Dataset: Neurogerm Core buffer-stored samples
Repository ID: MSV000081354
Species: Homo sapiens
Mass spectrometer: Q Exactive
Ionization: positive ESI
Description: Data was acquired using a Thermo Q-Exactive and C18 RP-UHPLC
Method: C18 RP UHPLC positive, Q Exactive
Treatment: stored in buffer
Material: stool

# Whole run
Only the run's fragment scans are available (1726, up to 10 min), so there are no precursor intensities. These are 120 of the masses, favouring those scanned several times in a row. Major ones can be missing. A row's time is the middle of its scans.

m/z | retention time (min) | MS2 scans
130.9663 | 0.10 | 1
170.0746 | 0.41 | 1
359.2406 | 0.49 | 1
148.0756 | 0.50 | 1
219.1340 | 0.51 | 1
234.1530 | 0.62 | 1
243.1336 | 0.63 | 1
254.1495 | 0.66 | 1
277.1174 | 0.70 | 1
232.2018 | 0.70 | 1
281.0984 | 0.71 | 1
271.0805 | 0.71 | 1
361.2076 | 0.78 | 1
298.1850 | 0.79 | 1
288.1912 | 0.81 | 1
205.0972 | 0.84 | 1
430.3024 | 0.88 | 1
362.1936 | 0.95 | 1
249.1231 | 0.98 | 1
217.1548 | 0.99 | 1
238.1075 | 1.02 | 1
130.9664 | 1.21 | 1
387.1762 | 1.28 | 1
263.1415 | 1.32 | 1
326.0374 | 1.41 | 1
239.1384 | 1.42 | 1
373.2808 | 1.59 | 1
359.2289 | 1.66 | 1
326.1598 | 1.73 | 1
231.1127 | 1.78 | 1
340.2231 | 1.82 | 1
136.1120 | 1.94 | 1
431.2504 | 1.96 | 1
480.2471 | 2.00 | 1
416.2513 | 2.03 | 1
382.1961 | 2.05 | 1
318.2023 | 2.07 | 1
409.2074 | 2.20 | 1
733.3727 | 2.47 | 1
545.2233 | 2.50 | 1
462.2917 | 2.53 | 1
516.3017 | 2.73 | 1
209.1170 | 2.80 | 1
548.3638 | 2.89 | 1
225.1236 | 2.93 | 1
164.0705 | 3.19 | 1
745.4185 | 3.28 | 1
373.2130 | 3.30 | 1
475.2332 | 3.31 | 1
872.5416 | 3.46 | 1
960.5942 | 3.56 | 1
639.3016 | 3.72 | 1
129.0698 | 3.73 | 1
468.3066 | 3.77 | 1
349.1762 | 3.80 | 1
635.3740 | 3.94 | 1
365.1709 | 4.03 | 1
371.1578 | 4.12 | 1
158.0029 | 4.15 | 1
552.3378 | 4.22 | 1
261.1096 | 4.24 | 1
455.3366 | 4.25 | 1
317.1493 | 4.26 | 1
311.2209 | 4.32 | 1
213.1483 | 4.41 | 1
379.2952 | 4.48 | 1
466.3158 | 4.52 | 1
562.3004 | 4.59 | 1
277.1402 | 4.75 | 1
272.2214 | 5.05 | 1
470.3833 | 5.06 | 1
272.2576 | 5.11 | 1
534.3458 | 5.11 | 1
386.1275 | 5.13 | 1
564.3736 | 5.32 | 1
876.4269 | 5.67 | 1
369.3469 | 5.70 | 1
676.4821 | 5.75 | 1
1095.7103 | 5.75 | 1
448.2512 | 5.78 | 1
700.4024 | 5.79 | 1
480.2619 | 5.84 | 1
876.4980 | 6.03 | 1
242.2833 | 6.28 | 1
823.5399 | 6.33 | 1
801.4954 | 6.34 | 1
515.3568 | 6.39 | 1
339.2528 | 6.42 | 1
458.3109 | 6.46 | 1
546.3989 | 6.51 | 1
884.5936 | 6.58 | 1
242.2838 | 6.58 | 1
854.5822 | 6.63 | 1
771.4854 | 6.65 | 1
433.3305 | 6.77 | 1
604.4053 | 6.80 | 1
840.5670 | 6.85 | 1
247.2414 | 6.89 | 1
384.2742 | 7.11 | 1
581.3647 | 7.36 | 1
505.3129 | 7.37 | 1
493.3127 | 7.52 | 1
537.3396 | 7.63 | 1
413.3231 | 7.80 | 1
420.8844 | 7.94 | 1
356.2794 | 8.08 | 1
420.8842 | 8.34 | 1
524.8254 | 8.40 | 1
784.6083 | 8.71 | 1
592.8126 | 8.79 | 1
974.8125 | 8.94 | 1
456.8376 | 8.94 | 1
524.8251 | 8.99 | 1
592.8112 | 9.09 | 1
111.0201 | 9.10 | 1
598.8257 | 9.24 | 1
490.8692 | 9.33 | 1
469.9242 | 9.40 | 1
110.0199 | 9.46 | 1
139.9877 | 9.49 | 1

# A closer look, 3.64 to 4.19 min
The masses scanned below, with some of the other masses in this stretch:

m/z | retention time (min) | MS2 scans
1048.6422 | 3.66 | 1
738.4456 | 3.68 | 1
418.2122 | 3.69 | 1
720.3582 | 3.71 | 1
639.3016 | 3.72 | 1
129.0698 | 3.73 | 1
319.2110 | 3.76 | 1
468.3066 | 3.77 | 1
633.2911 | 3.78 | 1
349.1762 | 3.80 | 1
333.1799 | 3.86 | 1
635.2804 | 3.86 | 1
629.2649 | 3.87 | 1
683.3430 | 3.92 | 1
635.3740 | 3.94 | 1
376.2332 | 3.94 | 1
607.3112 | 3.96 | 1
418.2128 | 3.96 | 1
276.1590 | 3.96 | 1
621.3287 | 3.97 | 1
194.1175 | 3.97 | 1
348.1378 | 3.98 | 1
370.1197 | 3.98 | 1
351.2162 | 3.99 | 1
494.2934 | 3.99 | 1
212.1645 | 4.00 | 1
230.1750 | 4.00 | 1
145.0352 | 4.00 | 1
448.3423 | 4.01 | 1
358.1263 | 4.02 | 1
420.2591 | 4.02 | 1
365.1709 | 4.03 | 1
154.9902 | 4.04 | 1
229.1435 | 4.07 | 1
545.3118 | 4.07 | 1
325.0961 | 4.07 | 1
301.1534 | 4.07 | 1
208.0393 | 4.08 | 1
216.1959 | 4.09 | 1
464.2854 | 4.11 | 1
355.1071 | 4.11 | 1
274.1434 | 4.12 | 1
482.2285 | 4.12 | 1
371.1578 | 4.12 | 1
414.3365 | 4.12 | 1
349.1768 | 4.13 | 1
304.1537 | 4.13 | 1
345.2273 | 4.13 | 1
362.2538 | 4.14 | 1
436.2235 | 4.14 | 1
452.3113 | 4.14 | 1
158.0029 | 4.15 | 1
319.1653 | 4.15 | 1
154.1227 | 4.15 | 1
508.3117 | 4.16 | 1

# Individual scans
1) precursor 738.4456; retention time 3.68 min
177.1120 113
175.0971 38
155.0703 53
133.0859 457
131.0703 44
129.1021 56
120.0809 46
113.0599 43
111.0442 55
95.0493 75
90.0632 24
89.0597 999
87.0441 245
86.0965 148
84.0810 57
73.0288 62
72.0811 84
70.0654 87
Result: Fragments with one fitting formula: 155.0703 C8H11O3+, 133.0859 C6H13O3+, 129.1021 C6H13N2O+, 111.0442 C6H7O2+, 95.0493 C6H7O+, 89.0597 C4H9O2+, 87.0441 C4H7O2+, 86.0965 C5H12N+, 84.0810 C5H10N+, 73.0288 C3H5O2+, 72.0811 C4H10N+, 70.0654 C4H8N+.

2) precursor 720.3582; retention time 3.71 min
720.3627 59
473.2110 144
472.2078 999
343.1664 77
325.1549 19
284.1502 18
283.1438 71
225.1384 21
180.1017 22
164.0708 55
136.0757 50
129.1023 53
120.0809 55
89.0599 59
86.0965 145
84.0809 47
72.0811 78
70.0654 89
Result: Fragments with one fitting formula: 129.1023 C6H13N2O+, 120.0809 C8H10N+, 89.0599 C4H9O2+, 86.0965 C5H12N+, 72.0811 C4H10N+, 70.0654 C4H8N+.

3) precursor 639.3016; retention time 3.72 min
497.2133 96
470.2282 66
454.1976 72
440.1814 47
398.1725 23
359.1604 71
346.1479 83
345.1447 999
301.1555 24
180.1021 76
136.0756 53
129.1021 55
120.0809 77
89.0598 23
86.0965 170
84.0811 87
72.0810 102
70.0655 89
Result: Fragments with one fitting formula: 136.0756 C8H10NO+, 129.1021 C6H13N2O+, 120.0809 C8H10N+, 86.0965 C5H12N+, 84.0811 C5H10N+, 72.0810 C4H10N+, 70.0655 C4H8N+. Candidate ion formulas, none certain: C33H43N4O9+ 0.09.

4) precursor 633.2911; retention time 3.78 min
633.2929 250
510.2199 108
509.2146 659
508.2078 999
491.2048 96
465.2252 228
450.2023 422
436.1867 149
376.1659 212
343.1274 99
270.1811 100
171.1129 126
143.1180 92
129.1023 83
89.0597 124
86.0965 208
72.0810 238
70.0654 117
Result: Best ion formula, uncertain: C34H41N4O8+.
Peak formulas, by exact mass: m/z 70.0654 C4H8N+ | m/z 72.0810 C4H10N+ | m/z 86.0965 C5H12N+ | m/z 129.1023 C6H13N2O+ | m/z 143.1180 C7H15N2O+ | m/z 171.1129 C8H15N2O2+ | m/z 270.1811 C13H24N3O3+ | m/z 376.1659 C22H22N3O3+ | m/z 436.1867 C24H26N3O5+ | m/z 450.2023 C25H28N3O5+ | m/z 465.2252 C26H31N3O5+• | m/z 508.2078 C27H30N3O7+ | m/z 509.2146 C27H31N3O7+• | m/z 633.2929 C34H41N4O8+ (precursor)

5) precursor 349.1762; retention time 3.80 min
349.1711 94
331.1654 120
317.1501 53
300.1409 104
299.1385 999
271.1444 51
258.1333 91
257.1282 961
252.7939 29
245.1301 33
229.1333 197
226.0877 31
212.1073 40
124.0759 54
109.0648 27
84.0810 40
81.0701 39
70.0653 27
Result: Ion C18H25N2O5+, likely [M+H]+ of C18H24N2O5; structure open.
Peak formulas, by exact mass: m/z 84.0810 C5H10N+ | m/z 124.0759 C7H10NO+ | m/z 212.1073 C14H14NO+ | m/z 229.1333 C14H17N2O+ | m/z 257.1282 C15H17N2O2+ (loss of C3H8O3) | m/z 271.1444 C16H19N2O2+ (loss of C2H6O3) | m/z 299.1385 C17H19N2O3+ | m/z 317.1501 C17H21N2O4+ (loss of CH4O) | m/z 331.1654 C18H23N2O4+ (loss of H2O)

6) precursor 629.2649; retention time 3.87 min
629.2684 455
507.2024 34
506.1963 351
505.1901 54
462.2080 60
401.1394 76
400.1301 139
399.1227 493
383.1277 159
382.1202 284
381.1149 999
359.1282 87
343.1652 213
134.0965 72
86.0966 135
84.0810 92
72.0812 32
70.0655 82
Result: Fragments with one fitting formula: 134.0965 C9H12N+, 86.0966 C5H12N+, 84.0810 C5H10N+, 70.0655 C4H8N+.

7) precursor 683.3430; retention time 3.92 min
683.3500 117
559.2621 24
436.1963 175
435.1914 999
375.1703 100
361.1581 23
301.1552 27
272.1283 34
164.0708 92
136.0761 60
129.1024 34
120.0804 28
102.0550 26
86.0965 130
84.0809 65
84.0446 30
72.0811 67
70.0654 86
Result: Fragments with one fitting formula: 136.0761 C8H10NO+, 86.0965 C5H12N+, 84.0809 C5H10N+, 72.0811 C4H10N+, 70.0654 C4H8N+.

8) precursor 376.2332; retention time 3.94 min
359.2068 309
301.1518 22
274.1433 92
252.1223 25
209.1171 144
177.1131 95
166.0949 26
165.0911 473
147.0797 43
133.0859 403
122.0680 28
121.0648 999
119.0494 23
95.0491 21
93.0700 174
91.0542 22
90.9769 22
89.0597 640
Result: Likely OCCOCCOCCOCCOCCOCCOc1ccccc1 (C18H30O7, [M+NH4]+).
Ranked candidates for C18H30O7 [M+NH4]+: OCCOCCOCCOCCOCCOCCOc1ccccc1: 78% | other: 22%
Peak formulas, by exact mass: m/z 89.0597 C4H9O2+ (piece *CCOCCO) | m/z 93.0700 C7H9+ | m/z 121.0648 C8H9O+ (piece *CCOc1ccccc1) | m/z 133.0859 C6H13O3+ (piece *CCOCCOCCO) | m/z 147.0797 C10H11O+ | m/z 165.0911 C10H13O2+ (piece *CCOCCOc1ccccc1) | m/z 274.1433 C16H20NO3+ | m/z 359.2068 C18H31O7+ (loss of NH3)

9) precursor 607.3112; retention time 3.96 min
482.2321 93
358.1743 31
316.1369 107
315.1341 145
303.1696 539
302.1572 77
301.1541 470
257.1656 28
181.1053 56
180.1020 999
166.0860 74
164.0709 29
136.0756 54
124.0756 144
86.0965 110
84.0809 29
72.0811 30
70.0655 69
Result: Ion C33H43N4O7+, likely [M+H]+ of C33H42N4O7; structure open. Likely class: Tetrapyrroles and derivatives.
Peak formulas, by exact mass: m/z 70.0655 C4H8N+ | m/z 86.0965 C5H12N+ | m/z 124.0756 C7H10NO+ | m/z 136.0756 C8H10NO+ | m/z 166.0860 C9H12NO2+ | m/z 180.1020 C10H14NO2+ | m/z 301.1541 C17H21N2O3+ | m/z 303.1696 C17H23N2O3+ | m/z 315.1341 C17H19N2O4+ | m/z 316.1369 C12H20N4O6+• | m/z 482.2321 C31H32NO4+

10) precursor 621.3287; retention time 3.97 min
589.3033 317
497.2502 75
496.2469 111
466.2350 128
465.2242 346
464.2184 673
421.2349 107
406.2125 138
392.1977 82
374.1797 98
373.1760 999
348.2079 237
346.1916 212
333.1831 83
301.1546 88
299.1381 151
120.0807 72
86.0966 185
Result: Best ion formula, uncertain: C34H45N4O7+.
Peak formulas, by exact mass: m/z 86.0966 C5H12N+ | m/z 120.0807 C8H10N+ | m/z 299.1381 C17H19N2O3+ | m/z 301.1546 C17H21N2O3+ | m/z 346.1916 C22H24N3O+ | m/z 348.2079 C22H26N3O+ | m/z 373.1760 C20H25N2O5+ | m/z 392.1977 C23H26N3O3+ | m/z 406.2125 C24H28N3O3+ | m/z 421.2349 C22H33N2O6+ | m/z 464.2184 C26H30N3O5+ | m/z 465.2242 C26H31N3O5+• | m/z 496.2469 C32H34NO4+ | m/z 589.3033 C33H41N4O6+ (loss of CH4O)

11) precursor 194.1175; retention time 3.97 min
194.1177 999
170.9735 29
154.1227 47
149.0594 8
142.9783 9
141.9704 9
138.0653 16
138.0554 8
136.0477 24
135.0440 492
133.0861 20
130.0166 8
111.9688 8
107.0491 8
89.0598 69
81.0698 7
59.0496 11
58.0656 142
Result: Tentatively (4-carboxyphenyl)methyl-trimethylazanium, C[N+](C)(C)Cc1ccc(C(=O)O)cc1 (C11H16NO2, [M]+).
Ranked candidates for C11H16NO2 [M]+: (4-carboxyphenyl)methyl-trimethylazanium, C[N+](C)(C)Cc1ccc(C(=O)O)cc1: 55% | (3-carboxyphenyl)methyl-trimethylazanium, C[N+](C)(C)Cc1cccc(C(=O)O)c1: 6% | other: 39%
Peak formulas, by exact mass: m/z 58.0656 C3H8N+ | m/z 135.0440 C8H7O2+ (loss of C3H9N) | m/z 194.1177 C11H16NO2+ (precursor)

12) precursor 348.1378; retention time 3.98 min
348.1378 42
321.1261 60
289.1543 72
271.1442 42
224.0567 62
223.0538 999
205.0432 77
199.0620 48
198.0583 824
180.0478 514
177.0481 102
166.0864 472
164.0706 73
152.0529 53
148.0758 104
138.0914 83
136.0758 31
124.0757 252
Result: Fragments with one fitting formula: 166.0864 C9H12NO2+, 138.0914 C8H12NO+, 124.0757 C7H10NO+. Candidate ion formulas, none certain: C17H22N3O3S+ 0.34.

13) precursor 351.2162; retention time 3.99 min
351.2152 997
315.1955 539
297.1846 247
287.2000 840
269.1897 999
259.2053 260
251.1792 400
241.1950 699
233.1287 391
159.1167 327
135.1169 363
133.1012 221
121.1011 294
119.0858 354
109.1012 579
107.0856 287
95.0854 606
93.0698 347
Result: Ion C20H31O5+, likely [M+H]+ of C20H30O5; structure open.
Peak formulas, by exact mass: m/z 93.0698 C7H9+ | m/z 95.0854 C7H11+ | m/z 107.0856 C8H11+ | m/z 109.1012 C8H13+ | m/z 119.0858 C9H11+ | m/z 121.1011 C9H13+ | m/z 133.1012 C10H13+ | m/z 135.1169 C10H15+ | m/z 159.1167 C12H15+ | m/z 241.1950 C18H25+ | m/z 251.1792 C19H23+ | m/z 259.2053 C18H27O+ (loss of C2H4O4) | m/z 269.1897 C19H25O+ | m/z 287.2000 C19H27O2+ (loss of CH2O2 + H2O) | m/z 297.1846 C20H25O2+ (loss of 3 H2O) | m/z 315.1955 C20H27O3+ (loss of 2 H2O) | m/z 351.2152 C20H31O5+ (precursor)

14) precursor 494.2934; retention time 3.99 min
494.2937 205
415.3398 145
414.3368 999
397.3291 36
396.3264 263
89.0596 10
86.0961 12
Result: Ion C27H44NO5S+, likely [M+H]+ of C27H43NO5S; structure open.
Peak formulas, by exact mass: m/z 396.3264 C27H42NO+ (loss of H2O4S) | m/z 414.3368 C27H44NO2+ (loss of SO3) | m/z 494.2937 C27H44NO5S+ (precursor)

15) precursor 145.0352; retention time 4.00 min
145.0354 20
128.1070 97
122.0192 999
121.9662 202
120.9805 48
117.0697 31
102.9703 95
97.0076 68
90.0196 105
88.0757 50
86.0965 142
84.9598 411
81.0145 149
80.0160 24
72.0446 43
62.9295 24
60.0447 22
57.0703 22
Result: No annotation.

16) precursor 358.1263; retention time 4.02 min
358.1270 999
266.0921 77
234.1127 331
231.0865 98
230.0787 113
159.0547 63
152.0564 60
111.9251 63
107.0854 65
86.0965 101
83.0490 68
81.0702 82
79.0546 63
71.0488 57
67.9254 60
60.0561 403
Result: Best ion formula, uncertain: C17H21NNaO6+. This ion alone may not settle the call.
Peak formulas, by exact mass: m/z 71.0488 C4H7O+ | m/z 79.0546 C6H7+ | m/z 81.0702 C6H9+ | m/z 83.0490 C5H7O+ | m/z 86.0965 C5H12N+ | m/z 107.0854 C8H11+ | m/z 230.0787 C11H13NNaO3+ | m/z 231.0865 C10H15O6+ | m/z 234.1127 C13H16NO3+ | m/z 266.0921 C15H15NaO3+• | m/z 358.1270 C17H21NNaO6+ (precursor)

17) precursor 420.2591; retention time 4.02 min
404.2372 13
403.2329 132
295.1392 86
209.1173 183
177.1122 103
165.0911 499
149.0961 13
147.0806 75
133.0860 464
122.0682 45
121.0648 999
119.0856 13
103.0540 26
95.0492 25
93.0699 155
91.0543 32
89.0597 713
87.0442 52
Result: Likely OCCOCCOCCOCCOCCOCCOCCOc1ccccc1 (C20H34O8, [M+NH4]+). Likely class: Phenol ethers.
Ranked candidates for C20H34O8 [M+NH4]+: OCCOCCOCCOCCOCCOCCOCCOc1ccccc1: 78% | other: 22%
Peak formulas, by exact mass: m/z 87.0442 C4H7O2+ | m/z 89.0597 C4H9O2+ (piece *CCOCCO) | m/z 93.0699 C7H9+ | m/z 121.0648 C8H9O+ (piece *CCOc1ccccc1) | m/z 133.0860 C6H13O3+ (piece *CCOCCOCCO) | m/z 147.0806 C10H11O+ | m/z 165.0911 C10H13O2+ (piece *CCOCCOc1ccccc1) | m/z 177.1122 C8H17O4+ (piece *CCOCCOCCOCCO) | m/z 209.1173 C12H17O3+ (piece *CCOCCOCCOc1ccccc1) | m/z 295.1392 C12H23O8+ | m/z 403.2329 C20H35O8+ (loss of NH3)

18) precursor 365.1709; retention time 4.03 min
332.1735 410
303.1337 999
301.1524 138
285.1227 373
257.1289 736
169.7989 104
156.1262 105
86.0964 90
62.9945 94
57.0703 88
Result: Fragments with one fitting formula: 86.0964 C5H12N+, 57.0703 C4H9+. Candidate ion formulas, none certain: C18H25N2O6+ 0.35.

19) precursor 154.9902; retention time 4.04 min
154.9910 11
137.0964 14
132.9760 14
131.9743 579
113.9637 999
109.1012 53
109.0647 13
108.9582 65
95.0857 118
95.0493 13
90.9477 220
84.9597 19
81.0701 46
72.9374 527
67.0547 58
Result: Likely inorganic or metal-containing ion.

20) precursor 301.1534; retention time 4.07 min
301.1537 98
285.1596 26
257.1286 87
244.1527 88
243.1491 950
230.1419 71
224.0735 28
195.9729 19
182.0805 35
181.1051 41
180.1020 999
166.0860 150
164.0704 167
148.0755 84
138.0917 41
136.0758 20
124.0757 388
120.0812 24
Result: Best ion formula, uncertain: C17H21N2O3+. May be an in-source fragment.
Peak formulas, by exact mass: m/z 124.0757 C7H10NO+ | m/z 138.0917 C8H12NO+ | m/z 148.0755 C9H10NO+ | m/z 164.0704 C9H10NO2+ | m/z 166.0860 C9H12NO2+ | m/z 180.1020 C10H14NO2+ | m/z 243.1491 C15H19N2O+ (loss of C2H2O2) | m/z 257.1286 C15H17N2O2+ (loss of C2H4O) | m/z 301.1537 C17H21N2O3+ (precursor)

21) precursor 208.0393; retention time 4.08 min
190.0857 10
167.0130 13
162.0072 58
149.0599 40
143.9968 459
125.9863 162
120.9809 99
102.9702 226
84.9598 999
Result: Reads as calcium adduct ion (CaC7H10N3O2+).

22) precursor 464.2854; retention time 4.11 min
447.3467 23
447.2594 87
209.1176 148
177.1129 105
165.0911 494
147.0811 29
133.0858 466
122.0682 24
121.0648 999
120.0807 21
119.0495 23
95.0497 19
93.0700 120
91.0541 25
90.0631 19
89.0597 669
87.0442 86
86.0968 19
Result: Tentatively OCCOCCOCCOCCOCCOCCOCCOCCOc1ccccc1 (C22H38O9, [M+NH4]+).
Ranked candidates for C22H38O9 [M+NH4]+: OCCOCCOCCOCCOCCOCCOCCOCCOc1ccccc1: 68% | other: 32%
Peak formulas, by exact mass: m/z 87.0442 C4H7O2+ | m/z 89.0597 C4H9O2+ | m/z 93.0700 C7H9+ | m/z 121.0648 C8H9O+ | m/z 133.0858 C6H13O3+ | m/z 165.0911 C10H13O2+ | m/z 177.1129 C8H17O4+ | m/z 209.1176 C12H17O3+ | m/z 447.2594 C22H39O9+ (loss of NH3)

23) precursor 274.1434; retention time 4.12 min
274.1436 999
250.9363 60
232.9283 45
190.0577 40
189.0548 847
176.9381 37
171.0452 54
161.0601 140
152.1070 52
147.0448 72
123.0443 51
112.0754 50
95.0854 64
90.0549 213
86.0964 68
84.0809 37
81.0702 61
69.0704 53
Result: Tentatively O=C(C=CC=Cc1ccc(O)c(O)c1)N1CCCCC1 (C16H19NO3, [M+H]+).
Ranked candidates for C16H19NO3 [M+H]+: O=C(C=CC=Cc1ccc(O)c(O)c1)N1CCCCC1: 62% | other: 38%
Peak formulas, by exact mass: m/z 69.0704 C5H9+ | m/z 81.0702 C6H9+ | m/z 84.0809 C5H10N+ | m/z 86.0964 C5H12N+ | m/z 90.0549 C3H8NO2+ | m/z 95.0854 C7H11+ | m/z 112.0754 C6H10NO+ | m/z 123.0443 C7H7O2+ | m/z 147.0448 C9H7O2+ | m/z 152.1070 C9H14NO+ | m/z 161.0601 C10H9O2+ | m/z 189.0548 C11H9O3+ (loss of C5H11N) | m/z 274.1436 C16H20NO3+ (precursor)

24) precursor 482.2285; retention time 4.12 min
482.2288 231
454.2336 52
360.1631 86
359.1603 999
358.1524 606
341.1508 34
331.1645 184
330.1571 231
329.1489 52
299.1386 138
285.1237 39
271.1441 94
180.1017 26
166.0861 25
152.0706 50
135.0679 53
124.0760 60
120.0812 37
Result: Ion C26H32N3O6+, likely [M+H]+ of C26H31N3O6; structure open.
Peak formulas, by exact mass: m/z 124.0760 C7H10NO+ | m/z 152.0706 C8H10NO2+ | m/z 271.1441 C16H19N2O2+ | m/z 299.1386 C17H19N2O3+ | m/z 329.1489 C18H21N2O4+ | m/z 330.1571 C18H22N2O4+• | m/z 331.1645 C18H23N2O4+ | m/z 358.1524 C19H22N2O5+• | m/z 359.1603 C19H23N2O5+ | m/z 454.2336 C25H32N3O5+ (loss of CO) | m/z 482.2288 C26H32N3O6+ (precursor)

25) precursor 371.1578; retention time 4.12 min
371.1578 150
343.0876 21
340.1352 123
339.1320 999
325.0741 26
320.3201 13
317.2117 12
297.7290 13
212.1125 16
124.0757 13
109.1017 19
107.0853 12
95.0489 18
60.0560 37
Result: Best ion formula, uncertain: C18H24N2NaO5+.
Peak formulas, by exact mass: m/z 339.1320 C17H20N2NaO4+ (loss of CH4O) | m/z 371.1578 C18H24N2NaO5+ (precursor)

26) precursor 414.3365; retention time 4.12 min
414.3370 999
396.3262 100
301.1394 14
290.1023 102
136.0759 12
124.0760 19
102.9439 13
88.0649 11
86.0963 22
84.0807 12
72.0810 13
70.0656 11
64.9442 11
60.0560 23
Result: Best ion formula, uncertain: C27H44NO2+.
Ranked candidates for C27H43NO2 [M+H]+: CC(C)CCCC(C)C1CCC2C3CC(=O)C4=CNC(=O)CCC4(C)C3CCC12C: 8% | CC1CCC2N(C1)CC1C3CC4C(CC=C5CC(O)CCC54C)C3CCC1C2(C)O: 8% | other: 84%
Peak formulas, by exact mass: m/z 70.0656 C4H8N+ | m/z 72.0810 C4H10N+ | m/z 84.0807 C5H10N+ | m/z 86.0963 C5H12N+ | m/z 124.0760 C7H10NO+ | m/z 136.0759 C8H10NO+ | m/z 396.3262 C27H42NO+ (loss of H2O) | m/z 414.3370 C27H44NO2+ (precursor)

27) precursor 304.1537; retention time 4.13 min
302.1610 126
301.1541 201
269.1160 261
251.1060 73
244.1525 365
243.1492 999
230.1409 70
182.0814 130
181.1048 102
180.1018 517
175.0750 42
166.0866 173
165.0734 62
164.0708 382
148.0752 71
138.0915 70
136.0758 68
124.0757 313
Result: Precursor loses H2O + NH3 to 269.1160. Fragments with one fitting formula: 166.0866 C9H12NO2+, 138.0915 C8H12NO+, 136.0758 C8H10NO+, 124.0757 C7H10NO+.

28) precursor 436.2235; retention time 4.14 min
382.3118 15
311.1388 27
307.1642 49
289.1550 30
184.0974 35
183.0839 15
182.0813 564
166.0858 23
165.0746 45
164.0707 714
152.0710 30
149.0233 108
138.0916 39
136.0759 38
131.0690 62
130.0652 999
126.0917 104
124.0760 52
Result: Best ion formula, uncertain: C25H30N3O4+.
Peak formulas, by exact mass: m/z 124.0760 C7H10NO+ | m/z 126.0917 C7H12NO+ | m/z 130.0652 C9H8N+ | m/z 149.0233 C8H5O3+ | m/z 164.0707 C9H10NO2+ | m/z 182.0813 C9H12NO3+ | m/z 307.1642 C16H23N2O4+

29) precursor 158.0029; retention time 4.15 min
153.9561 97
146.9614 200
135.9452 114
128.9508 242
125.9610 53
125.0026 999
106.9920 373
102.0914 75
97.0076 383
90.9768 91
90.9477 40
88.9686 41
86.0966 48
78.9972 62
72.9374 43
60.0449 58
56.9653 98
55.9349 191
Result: Unknown.

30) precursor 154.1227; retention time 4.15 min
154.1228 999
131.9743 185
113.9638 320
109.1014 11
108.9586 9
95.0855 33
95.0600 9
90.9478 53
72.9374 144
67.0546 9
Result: Ion formula C9H16NO+; adduct and structure open.

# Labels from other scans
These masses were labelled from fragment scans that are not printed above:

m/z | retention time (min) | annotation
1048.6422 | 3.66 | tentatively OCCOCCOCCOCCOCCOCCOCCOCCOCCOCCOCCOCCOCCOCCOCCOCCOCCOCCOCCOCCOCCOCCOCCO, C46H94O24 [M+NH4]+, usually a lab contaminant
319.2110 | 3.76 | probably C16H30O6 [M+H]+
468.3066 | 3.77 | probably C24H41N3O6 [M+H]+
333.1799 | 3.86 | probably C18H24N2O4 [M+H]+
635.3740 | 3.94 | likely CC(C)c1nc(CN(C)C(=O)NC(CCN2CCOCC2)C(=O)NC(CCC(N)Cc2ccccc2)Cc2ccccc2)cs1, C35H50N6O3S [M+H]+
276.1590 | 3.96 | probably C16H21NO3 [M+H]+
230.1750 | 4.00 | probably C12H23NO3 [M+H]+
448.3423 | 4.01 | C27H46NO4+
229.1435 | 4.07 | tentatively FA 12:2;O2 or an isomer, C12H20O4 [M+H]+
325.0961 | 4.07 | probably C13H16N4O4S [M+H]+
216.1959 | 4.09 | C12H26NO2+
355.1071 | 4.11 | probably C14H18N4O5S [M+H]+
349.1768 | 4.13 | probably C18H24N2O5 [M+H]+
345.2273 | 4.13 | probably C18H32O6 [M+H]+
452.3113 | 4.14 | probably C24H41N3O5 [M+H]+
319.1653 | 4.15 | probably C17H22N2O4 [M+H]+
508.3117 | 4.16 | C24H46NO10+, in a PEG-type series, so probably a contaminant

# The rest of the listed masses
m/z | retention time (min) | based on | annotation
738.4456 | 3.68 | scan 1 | unknown
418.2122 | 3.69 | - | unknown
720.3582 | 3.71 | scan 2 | unknown
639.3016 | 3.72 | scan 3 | unknown
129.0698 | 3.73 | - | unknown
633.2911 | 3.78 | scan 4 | tentatively C34H41N4O8+
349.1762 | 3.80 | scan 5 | probably C18H24N2O5 [M+H]+
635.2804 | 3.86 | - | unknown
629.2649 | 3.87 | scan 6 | unknown
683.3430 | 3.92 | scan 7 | unknown
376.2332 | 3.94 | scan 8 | likely OCCOCCOCCOCCOCCOCCOc1ccccc1, C18H30O7 [M+NH4]+, usually a lab contaminant
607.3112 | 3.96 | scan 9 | probably C33H42N4O7 [M+H]+
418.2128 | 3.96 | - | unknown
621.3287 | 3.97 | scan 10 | tentatively C34H45N4O7+
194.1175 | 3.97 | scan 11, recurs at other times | tentatively (4-carboxyphenyl)methyl-trimethylazanium, C11H16NO2 [M]+, usually a lab contaminant (perhaps background, or a peak's tail)
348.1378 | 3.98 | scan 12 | unknown
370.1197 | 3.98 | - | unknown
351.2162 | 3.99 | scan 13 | probably C20H30O5 [M+H]+
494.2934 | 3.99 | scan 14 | probably C27H43NO5S [M+H]+
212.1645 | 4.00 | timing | probably [M+H-H2O]+ of the molecule that gives 230.1750 (C12H23NO3)
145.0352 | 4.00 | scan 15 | unknown
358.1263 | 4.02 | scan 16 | tentatively C17H21NNaO6+
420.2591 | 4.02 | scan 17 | likely OCCOCCOCCOCCOCCOCCOCCOc1ccccc1, C20H34O8 [M+NH4]+, usually a lab contaminant
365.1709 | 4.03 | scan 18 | unknown
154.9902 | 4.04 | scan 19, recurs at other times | probably an inorganic or metal-containing ion (perhaps background, or a peak's tail)
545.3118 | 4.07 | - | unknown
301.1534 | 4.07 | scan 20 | tentatively C17H21N2O3+
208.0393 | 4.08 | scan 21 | probably a calcium adduct ion
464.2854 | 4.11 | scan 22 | tentatively OCCOCCOCCOCCOCCOCCOCCOCCOc1ccccc1, C22H38O9 [M+NH4]+, usually a lab contaminant
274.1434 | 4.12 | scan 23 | tentatively O=C(C=CC=Cc1ccc(O)c(O)c1)N1CCCCC1, C16H19NO3 [M+H]+
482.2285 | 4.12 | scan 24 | probably C26H31N3O6 [M+H]+
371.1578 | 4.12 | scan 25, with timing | probably [M+Na]+ of the molecule that gives 349.1768 (C18H24N2O5)
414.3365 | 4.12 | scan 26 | tentatively C27H44NO2+
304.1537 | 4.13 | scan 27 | unknown
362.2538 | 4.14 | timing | probably [M+NH4]+ of the molecule that gives 345.2273 (C18H32O6)
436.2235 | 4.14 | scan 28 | tentatively C25H30N3O4+
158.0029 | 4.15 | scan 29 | unknown
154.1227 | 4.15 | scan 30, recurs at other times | probably C9H16NO+ (perhaps background, or a peak's tail)

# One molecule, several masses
- At 4.00 min, 2 masses probably come from one molecule, C12H23NO3: 230.1750 [M+H]+ and 212.1645 [M+H-H2O]+.
- At 4.13 min, 2 masses probably come from one molecule, C18H24N2O5: 349.1768 [M+H]+ and 371.1578 [M+Na]+.
- At 4.13 min, 2 masses probably come from one molecule, C18H32O6: 345.2273 [M+H]+ and 362.2538 [M+NH4]+.